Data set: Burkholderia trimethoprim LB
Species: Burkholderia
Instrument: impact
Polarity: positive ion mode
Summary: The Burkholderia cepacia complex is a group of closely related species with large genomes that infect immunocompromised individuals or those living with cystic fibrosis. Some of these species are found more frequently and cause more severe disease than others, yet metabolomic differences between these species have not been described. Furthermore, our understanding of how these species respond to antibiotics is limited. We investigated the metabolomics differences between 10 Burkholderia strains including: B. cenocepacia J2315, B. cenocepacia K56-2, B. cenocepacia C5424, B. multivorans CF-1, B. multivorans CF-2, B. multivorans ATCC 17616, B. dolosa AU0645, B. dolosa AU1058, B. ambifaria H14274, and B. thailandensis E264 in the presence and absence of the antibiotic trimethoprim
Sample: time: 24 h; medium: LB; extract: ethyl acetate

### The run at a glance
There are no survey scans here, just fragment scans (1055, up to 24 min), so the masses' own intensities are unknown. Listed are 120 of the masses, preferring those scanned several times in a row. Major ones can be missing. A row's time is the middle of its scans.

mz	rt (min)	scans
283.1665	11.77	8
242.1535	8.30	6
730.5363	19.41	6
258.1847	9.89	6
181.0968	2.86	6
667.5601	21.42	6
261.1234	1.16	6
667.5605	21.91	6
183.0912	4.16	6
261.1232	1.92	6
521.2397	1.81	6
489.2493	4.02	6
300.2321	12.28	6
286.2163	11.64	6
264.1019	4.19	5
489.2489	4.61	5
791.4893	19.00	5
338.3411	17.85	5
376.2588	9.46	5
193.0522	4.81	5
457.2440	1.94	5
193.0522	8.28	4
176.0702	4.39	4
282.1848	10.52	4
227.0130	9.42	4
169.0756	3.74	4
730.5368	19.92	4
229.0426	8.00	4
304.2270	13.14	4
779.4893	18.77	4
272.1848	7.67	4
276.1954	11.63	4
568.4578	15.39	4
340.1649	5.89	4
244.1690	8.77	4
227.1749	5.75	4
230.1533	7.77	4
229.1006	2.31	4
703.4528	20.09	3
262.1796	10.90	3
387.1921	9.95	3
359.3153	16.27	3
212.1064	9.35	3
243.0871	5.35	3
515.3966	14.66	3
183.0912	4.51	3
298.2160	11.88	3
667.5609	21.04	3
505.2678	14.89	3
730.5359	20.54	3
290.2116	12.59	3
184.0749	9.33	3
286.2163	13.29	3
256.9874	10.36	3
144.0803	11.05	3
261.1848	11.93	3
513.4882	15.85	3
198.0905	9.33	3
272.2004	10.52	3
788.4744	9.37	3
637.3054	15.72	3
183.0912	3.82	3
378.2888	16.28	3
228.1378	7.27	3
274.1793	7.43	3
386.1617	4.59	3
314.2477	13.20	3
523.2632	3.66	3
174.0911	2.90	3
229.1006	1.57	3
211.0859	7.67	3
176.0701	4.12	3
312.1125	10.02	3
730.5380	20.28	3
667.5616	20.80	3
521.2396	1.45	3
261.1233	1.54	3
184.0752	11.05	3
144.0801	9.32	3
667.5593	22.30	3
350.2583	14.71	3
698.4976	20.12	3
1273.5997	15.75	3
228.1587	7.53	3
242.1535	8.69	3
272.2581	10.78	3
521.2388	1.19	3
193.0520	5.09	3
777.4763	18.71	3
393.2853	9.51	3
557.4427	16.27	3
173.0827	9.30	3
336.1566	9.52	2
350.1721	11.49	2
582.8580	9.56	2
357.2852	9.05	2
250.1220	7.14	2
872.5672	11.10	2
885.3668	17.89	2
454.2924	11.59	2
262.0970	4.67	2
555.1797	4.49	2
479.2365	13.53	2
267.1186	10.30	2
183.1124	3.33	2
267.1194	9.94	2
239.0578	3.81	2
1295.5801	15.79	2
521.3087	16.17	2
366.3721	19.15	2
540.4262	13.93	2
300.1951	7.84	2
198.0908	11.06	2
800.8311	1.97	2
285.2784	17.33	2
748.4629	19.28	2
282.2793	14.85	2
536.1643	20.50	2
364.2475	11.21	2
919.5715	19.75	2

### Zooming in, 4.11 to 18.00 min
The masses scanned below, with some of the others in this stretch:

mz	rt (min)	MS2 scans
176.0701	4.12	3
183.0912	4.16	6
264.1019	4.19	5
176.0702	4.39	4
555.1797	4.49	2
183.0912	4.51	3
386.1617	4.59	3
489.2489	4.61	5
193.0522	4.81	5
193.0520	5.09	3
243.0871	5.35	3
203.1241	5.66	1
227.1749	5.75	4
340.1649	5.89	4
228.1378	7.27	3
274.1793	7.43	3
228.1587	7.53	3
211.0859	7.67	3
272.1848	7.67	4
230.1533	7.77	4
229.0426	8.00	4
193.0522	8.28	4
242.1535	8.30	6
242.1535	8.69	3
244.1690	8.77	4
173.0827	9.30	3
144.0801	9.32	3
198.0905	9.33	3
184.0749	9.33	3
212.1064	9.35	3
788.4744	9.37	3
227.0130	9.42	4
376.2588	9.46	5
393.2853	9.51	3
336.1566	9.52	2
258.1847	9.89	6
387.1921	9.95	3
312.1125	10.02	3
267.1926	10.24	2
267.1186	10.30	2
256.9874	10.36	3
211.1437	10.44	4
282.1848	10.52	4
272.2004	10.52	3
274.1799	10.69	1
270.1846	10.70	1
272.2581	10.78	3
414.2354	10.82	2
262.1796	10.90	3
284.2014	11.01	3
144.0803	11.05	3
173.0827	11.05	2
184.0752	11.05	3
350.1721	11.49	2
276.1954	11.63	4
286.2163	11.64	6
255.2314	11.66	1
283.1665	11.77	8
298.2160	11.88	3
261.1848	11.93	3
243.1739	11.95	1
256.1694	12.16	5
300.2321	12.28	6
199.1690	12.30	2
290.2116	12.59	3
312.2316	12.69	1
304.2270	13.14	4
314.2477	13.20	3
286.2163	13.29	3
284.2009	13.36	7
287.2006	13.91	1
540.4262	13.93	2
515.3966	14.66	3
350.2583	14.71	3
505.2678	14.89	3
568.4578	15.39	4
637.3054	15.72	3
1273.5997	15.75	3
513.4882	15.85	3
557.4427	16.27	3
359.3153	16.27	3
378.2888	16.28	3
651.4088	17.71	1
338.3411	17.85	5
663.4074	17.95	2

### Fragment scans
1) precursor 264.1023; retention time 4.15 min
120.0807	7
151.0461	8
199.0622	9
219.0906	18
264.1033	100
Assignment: The ion is C17H14NO2+. A better scan would help confirm this.

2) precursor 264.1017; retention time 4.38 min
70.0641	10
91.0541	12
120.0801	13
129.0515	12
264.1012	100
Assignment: Tentative composition C17H14NO2+.

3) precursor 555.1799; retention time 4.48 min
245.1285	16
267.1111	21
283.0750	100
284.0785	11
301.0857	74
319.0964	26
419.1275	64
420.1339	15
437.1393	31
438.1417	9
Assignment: Tentative formulas, best first: C24H31N2O13+ 0.13.

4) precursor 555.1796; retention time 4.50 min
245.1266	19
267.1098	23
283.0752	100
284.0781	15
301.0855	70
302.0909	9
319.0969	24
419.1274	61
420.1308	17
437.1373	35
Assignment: Tentative formulas, best first: C24H31N2O13+ 0.13.

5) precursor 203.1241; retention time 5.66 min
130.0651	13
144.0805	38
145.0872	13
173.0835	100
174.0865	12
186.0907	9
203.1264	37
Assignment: No confident match or formula.

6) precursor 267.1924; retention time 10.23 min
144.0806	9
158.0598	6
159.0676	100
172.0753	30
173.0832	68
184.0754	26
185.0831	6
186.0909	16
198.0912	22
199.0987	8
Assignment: Unassigned.

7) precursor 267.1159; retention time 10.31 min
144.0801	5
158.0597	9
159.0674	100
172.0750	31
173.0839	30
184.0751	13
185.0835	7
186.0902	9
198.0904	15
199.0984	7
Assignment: Tentative formulas, best first: C13H19N2O2S+ 0.83. Top candidate: [M+H]+ of C13H18N2O2S. Assuming C13H19N2O2S+: assigned product ions: 198.0904 C13H12NO+, 186.0902 C12H12NO+, 184.0751 C12H10NO+, 172.0750 C11H10NO+, 158.0597 C10H8NO+, 144.0801 C10H10N+.

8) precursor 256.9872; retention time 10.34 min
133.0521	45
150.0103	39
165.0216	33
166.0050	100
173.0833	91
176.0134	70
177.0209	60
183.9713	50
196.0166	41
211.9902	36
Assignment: C10H7Cl2N2O2+; most likely C10H6Cl2N2O2 as [M+H]+. No structure assigned. Estimated probability 0.72.
Peaks: 211.9902 C9H6Cl2N2+• | 196.0166 C9H7ClNO2+ (CClN lost) | 183.9713 C8H4Cl2N+ (C2H3NO2 lost) | 177.0209 C9H6ClN2+ (CHClO2 lost) | 176.0134 C9H5ClN2+• | 166.0050 C8H5ClNO+ (C2H2ClNO lost) | 165.0216 C8H6ClN2+ (C2HClO2 lost) | 150.0103 C8H5ClN+ | 133.0521 C8H7NO+•

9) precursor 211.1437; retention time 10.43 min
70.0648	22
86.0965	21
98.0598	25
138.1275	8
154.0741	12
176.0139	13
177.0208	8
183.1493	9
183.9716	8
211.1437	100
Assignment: [M+H]+ of C11H18N2O2; probably Cyclo(proline-leucine), CC(C)CC1NC(=O)C2CCCN2C1=O or a near isomer. Estimated probability 0.82.
Peaks: 211.1437 C11H19N2O2+ precursor | 183.1493 C10H19N2O+ (CO lost) | 154.0741 C7H10N2O2+• | 138.1275 C9H16N+ (C2H3NO2 lost) | 98.0598 C5H8NO+ | 86.0965 C5H12N+ | 70.0648 C4H8N+
Possible structures for C11H18N2O2 [M+H]+ (probability): Cyclo(proline-leucine), CC(C)CC1NC(=O)C2CCCN2C1=O 0.34 | other 0.66

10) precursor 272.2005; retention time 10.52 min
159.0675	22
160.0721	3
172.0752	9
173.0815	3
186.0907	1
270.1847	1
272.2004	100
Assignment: [M+H]+ of C18H25NO; best candidate, uncertain: 2-Nonylquinolin-4(1h)-One, CCCCCCCCCc1cc(=O)c2ccccc2[nH]1. Estimated probability 0.57.
Peaks: 272.2004 C18H26NO+ precursor | 186.0907 C12H12NO+ (C6H14 lost) | 172.0752 C11H10NO+ | 159.0675 C10H9NO+•
Possible structures for C18H25NO [M+H]+ (probability): 2-Nonylquinolin-4(1h)-One, CCCCCCCCCc1cc(=O)c2ccccc2[nH]1 0.57 | 3-methyl-2-octyl-1H-quinolin-4-one, CCCCCCCCc1[nH]c2ccccc2c(=O)c1C 0.04 | other 0.39

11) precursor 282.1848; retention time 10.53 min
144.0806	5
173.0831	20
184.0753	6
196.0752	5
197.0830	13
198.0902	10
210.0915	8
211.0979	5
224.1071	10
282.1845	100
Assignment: Tentative formulas, best first: C19H24NO+ 0.91. Top candidate: [M+H]+ of C19H23NO. Assuming C19H24NO+: assigned product ions: 224.1071 C15H14NO+, 210.0915 C14H12NO+, 198.0902 C13H12NO+, 196.0752 C13H10NO+, 184.0753 C12H10NO+, 144.0806 C10H10N+.

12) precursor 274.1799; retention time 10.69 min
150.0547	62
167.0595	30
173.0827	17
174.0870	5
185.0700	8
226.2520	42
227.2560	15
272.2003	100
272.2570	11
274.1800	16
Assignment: Tentative composition C17H24NO2+. Some main peaks are unassigned, so the spectrum may be mixed.

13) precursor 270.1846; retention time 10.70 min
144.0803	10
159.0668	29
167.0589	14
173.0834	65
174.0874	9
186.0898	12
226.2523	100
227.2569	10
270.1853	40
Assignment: C18H24NO+; most likely C18H23NO as [M+H]+. No structure assigned.

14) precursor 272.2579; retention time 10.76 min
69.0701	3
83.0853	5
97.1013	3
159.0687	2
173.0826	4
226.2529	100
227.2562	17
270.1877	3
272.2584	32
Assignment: Tentatively 2-aminohexadecanoic acid, CCCCCCCCCCCCCCC(N)C(=O)O or a related isomer (C16H33NO2, [M+H]+). Estimated probability 0.53. Class: Carboxylic acids and derivatives.
Peaks: 272.2584 C16H34NO2+ precursor | 226.2529 C15H32N+ (CH2O2 lost) | 83.0853 C6H11+

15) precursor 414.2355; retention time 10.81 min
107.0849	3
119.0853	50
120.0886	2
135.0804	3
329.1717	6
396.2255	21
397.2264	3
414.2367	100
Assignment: C21H33N3NaO4+; most likely C21H33N3O4 as [M+Na]+. No structure assigned. Estimated probability 0.87. Class: Benzene and substituted derivatives. This ion alone may not settle the call.
Peaks: 414.2367 C21H33N3NaO4+ precursor | 396.2255 C21H31N3NaO3+ (H2O lost) | 329.1717 C18H26NaO4+ (C3H7N3 lost) | 135.0804 C9H11O+ | 119.0853 C9H11+ | 107.0849 C8H11+

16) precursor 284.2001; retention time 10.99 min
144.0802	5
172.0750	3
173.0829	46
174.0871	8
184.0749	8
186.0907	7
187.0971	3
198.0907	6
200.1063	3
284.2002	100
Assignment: [M+H]+ of C19H25NO; best candidate, uncertain: 3-methyl-2-[(E)-non-2-enyl]-1H-quinolin-4-one, CCCCCCC=CCc1[nH]c2ccccc2c(=O)c1C. Estimated probability 0.62. Class: Quinolines and derivatives.
Peaks: 284.2002 C19H26NO+ precursor | 200.1063 C13H14NO+ (C6H12 lost) | 198.0907 C13H12NO+ (C6H14 lost) | 186.0907 C12H12NO+ (C7H14 lost) | 184.0749 C12H10NO+ | 173.0829 C11H11NO+• | 172.0750 C11H10NO+ | 144.0802 C10H10N+
Possible structures for C19H25NO [M+H]+ (probability): 3-methyl-2-[(E)-non-2-enyl]-1H-quinolin-4-one, CCCCCCC=CCc1[nH]c2ccccc2c(=O)c1C 0.62 | 2-methyl-3-[(Z)-non-2-enyl]-1H-quinolin-4-one, CCCCCCC=CCc1c(C)[nH]c2ccccc2c1=O 0.06 | other 0.32

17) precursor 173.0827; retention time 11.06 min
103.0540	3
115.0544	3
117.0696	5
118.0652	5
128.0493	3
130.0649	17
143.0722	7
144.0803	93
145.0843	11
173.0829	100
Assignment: Low-mass fragments fit 144.0803 C10H10N+, 130.0649 C9H8N+, 117.0696 C9H9+.

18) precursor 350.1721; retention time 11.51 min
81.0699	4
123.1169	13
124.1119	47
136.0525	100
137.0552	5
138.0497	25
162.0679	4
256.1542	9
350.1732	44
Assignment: Low-mass fragments fit 124.1119 C8H14N+, 123.1169 C9H15+.

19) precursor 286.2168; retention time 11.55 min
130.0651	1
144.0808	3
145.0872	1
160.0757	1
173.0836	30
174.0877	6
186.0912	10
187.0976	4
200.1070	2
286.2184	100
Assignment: Tentative formulas, best first: C19H28NO+ 0.74. Top candidate: [M+H]+ of C19H27NO. Assuming C19H28NO+: assigned product ions: 200.1070 C13H14NO+, 186.0912 C12H12NO+, 144.0808 C10H10N+.

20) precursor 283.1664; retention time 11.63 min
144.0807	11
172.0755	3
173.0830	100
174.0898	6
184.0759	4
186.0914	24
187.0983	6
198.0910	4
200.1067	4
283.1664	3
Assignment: Tentative composition C17H24NaO2+. This ion alone may not settle the call. Some main peaks are unassigned, so the spectrum may be mixed.

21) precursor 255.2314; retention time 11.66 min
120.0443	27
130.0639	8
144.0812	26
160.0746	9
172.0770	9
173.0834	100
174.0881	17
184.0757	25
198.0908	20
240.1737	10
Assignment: Unknown.

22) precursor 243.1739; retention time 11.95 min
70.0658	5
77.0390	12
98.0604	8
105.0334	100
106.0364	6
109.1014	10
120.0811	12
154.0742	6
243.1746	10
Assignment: Tentative formulas, best first: C17H23O+ 0.82. Assuming C17H23O+: assigned ions: 109.1014 C8H13+, 105.0334 C7H5O+, 77.0390 C6H5+.

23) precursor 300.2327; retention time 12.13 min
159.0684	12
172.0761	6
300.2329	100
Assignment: C20H30NO+; most likely C20H29NO as [M+H]+. No structure assigned. Estimated probability 0.75. Class: Quinolines and derivatives. A better scan would help confirm this.
Peaks: 300.2329 C20H30NO+ precursor | 172.0761 C11H10NO+ | 159.0684 C10H9NO+•
Possible structures for C20H29NO [M+H]+ (probability): 2-Undecyl-4(1H)-quinolinone, CCCCCCCCCCCc1cc(=O)c2ccccc2[nH]1 0.28 | other 0.72

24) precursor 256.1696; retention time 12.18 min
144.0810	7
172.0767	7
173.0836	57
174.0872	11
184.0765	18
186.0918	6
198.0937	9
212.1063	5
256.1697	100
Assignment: Tentative formulas, best first: C17H22NO+ 0.93. Top candidate: [M+H]+ of C17H21NO. Assuming C17H22NO+: assigned ions: 212.1063 C14H14NO+, 186.0918 C12H12NO+, 184.0765 C12H10NO+, 144.0810 C10H10N+.

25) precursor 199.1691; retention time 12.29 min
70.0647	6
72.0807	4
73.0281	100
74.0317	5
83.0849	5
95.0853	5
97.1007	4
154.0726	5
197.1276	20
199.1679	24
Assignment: Probably FA 12:1, C12H22O2, as [M+H]+. Estimated probability 0.85.
Peaks: 199.1679 C12H23O2+ precursor | 97.1007 C7H13+ | 95.0853 C7H11+ | 83.0849 C6H11+ | 73.0281 C3H5O2+

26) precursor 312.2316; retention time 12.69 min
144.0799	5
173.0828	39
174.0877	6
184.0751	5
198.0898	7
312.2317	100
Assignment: Tentatively CCCCCCCCC=CCc1[nH]c2ccccc2c(=O)c1C or a related isomer (C21H29NO, [M+H]+). Estimated probability 0.55.
Peaks: 312.2317 C21H30NO+ precursor | 184.0751 C12H10NO+ | 173.0828 C11H11NO+• | 144.0799 C10H10N+

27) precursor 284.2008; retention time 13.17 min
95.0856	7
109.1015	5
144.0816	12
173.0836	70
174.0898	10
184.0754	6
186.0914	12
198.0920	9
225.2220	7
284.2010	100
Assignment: [M+H]+ of C19H25NO; best candidate, uncertain: 3-methyl-2-[(E)-non-2-enyl]-1H-quinolin-4-one, CCCCCCC=CCc1[nH]c2ccccc2c(=O)c1C. Estimated probability 0.59.
Peaks: 284.2010 C19H26NO+ precursor | 198.0920 C13H12NO+ (C6H14 lost) | 186.0914 C12H12NO+ (C7H14 lost) | 184.0754 C12H10NO+ | 173.0836 C11H11NO+• | 109.1015 C8H13+ | 95.0856 C7H11+
Possible structures for C19H25NO [M+H]+ (probability): 3-methyl-2-[(E)-non-2-enyl]-1H-quinolin-4-one, CCCCCCC=CCc1[nH]c2ccccc2c(=O)c1C 0.59 | 2-methyl-3-[(Z)-non-2-enyl]-1H-quinolin-4-one, CCCCCCC=CCc1c(C)[nH]c2ccccc2c1=O 0.06 | other 0.35

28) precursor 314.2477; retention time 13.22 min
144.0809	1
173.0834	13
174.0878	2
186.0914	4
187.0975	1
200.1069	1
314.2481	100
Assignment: Tentatively 3-methyl-2-undecyl-1H-quinolin-4-one, CCCCCCCCCCCc1[nH]c2ccccc2c(=O)c1C or a related isomer (C21H31NO, [M+H]+). Estimated probability 0.60. Class: Quinolines and derivatives.
Peaks: 314.2481 C21H32NO+ precursor | 200.1069 C13H14NO+ | 186.0914 C12H12NO+ | 173.0834 C11H11NO+• | 144.0809 C10H10N+

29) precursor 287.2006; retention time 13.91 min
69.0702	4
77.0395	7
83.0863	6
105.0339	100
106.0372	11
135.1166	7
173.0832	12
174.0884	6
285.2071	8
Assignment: Tentative composition C19H27O2+. Estimated probability 0.73.
Peaks: 135.1166 C10H15+ | 105.0339 C7H5O+ | 83.0863 C6H11+ | 77.0395 C6H5+

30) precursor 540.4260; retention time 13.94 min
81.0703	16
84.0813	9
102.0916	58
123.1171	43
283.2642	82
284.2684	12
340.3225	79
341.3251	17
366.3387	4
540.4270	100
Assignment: C31H58NO6+; most likely C31H57NO6 as [M+H]+. No structure assigned. Estimated probability 0.79. Class: Fatty Acyls.
Peaks: 540.4270 C31H58NO6+ precursor | 340.3225 C21H42NO2+ | 283.2642 C18H35O2+ | 123.1171 C9H15+ | 102.0916 C5H12NO+ | 84.0813 C5H10N+ | 81.0703 C6H9+
Possible structures for C31H57NO6 [M+H]+ (probability): CCCCCCCCCCCCCCCC(=O)OCCN1C(C)(C)CC(OC(=O)CCC(=O)O)CC1(C)C (in silico) 0.23 | other 0.77

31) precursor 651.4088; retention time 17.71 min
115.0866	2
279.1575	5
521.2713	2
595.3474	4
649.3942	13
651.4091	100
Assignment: Precursor loses C4H8 to 595.3474. Low-mass fragments fit 115.0866 C5H11N2O+.

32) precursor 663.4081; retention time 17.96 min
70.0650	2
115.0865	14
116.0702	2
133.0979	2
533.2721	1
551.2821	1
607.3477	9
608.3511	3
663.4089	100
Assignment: Precursor loses C4H8 to 607.3477. Low-mass fragments fit 116.0702 C5H10NO2+, 115.0865 C5H11N2O+, 70.0650 C4H8N+.

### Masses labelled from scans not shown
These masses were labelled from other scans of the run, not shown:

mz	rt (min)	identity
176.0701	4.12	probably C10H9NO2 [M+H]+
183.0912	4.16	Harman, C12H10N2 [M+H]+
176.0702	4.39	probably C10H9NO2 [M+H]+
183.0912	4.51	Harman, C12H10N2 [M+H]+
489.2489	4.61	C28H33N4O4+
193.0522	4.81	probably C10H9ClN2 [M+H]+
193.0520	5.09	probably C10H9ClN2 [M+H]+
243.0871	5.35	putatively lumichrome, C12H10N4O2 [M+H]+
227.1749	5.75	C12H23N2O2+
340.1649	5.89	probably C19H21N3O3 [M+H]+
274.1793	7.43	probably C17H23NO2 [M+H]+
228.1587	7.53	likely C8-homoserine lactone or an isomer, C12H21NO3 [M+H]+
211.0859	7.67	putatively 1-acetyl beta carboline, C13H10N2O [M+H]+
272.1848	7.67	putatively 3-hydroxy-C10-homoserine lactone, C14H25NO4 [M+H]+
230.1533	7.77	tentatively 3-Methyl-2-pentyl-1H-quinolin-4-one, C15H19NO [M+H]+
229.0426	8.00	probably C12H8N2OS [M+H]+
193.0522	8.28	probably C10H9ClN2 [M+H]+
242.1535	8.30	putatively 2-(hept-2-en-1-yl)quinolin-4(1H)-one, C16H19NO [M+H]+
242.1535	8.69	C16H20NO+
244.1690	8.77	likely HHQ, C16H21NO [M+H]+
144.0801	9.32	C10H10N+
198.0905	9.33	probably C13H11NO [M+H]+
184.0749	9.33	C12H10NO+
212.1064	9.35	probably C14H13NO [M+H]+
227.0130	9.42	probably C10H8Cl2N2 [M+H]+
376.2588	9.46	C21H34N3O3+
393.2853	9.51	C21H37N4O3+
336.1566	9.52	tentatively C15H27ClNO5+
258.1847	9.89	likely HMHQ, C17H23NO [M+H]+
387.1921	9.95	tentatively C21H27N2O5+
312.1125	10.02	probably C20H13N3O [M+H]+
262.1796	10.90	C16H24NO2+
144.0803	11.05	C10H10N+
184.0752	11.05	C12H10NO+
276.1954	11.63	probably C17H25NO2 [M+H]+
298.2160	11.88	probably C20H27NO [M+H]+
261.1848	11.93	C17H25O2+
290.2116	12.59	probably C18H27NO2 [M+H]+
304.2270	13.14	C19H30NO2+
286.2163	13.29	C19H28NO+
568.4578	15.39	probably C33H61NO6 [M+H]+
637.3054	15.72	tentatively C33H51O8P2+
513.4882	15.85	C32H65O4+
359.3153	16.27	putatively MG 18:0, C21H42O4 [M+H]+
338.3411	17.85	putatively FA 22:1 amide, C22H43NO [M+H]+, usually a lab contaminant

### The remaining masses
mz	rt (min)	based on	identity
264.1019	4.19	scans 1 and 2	probably C17H14NO2+
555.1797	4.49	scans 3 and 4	unknown
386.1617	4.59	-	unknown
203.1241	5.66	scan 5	unknown
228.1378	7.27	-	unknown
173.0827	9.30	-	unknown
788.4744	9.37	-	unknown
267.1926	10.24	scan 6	unknown
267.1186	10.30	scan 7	unknown
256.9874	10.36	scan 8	probably C10H6Cl2N2O2 [M+H]+
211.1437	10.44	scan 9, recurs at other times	likely Cyclo(proline-leucine) or an isomer, C11H18N2O2 [M+H]+ (perhaps background, or a peak's tail)
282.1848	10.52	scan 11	unknown
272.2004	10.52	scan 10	tentatively 2-Nonylquinolin-4(1h)-One, C18H25NO [M+H]+
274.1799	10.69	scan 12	tentatively C17H24NO2+ (the spectrum may be mixed)
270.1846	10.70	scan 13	probably C18H23NO [M+H]+
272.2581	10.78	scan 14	tentatively 2-aminohexadecanoic acid or an isomer, C16H33NO2 [M+H]+
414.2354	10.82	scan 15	probably C21H33N3O4 [M+Na]+
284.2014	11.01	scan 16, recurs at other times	tentatively 3-methyl-2-[(E)-non-2-enyl]-1H-quinolin-4-one, C19H25NO [M+H]+ (perhaps background, or a peak's tail)
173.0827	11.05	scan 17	unknown
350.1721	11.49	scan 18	unknown
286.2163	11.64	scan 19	unknown
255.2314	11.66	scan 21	unknown
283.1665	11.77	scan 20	tentatively C17H24NaO2+ (the spectrum may be mixed)
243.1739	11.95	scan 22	unknown
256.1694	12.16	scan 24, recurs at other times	unknown (perhaps background, or a peak's tail)
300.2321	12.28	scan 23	probably C20H29NO [M+H]+
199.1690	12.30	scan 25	likely FA 12:1, C12H22O2 [M+H]+
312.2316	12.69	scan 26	tentatively CCCCCCCCC=CCc1[nH]c2ccccc2c(=O)c1C or an isomer, C21H29NO [M+H]+
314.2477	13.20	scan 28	tentatively 3-methyl-2-undecyl-1H-quinolin-4-one or an isomer, C21H31NO [M+H]+
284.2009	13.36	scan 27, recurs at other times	tentatively 3-methyl-2-[(E)-non-2-enyl]-1H-quinolin-4-one, C19H25NO [M+H]+ (perhaps background, or a peak's tail)
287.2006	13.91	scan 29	tentatively C19H27O2+
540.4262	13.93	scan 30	probably C31H57NO6 [M+H]+
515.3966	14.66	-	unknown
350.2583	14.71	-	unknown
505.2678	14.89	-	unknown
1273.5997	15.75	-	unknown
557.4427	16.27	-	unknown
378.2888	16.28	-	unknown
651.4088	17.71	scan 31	unknown
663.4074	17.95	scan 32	unknown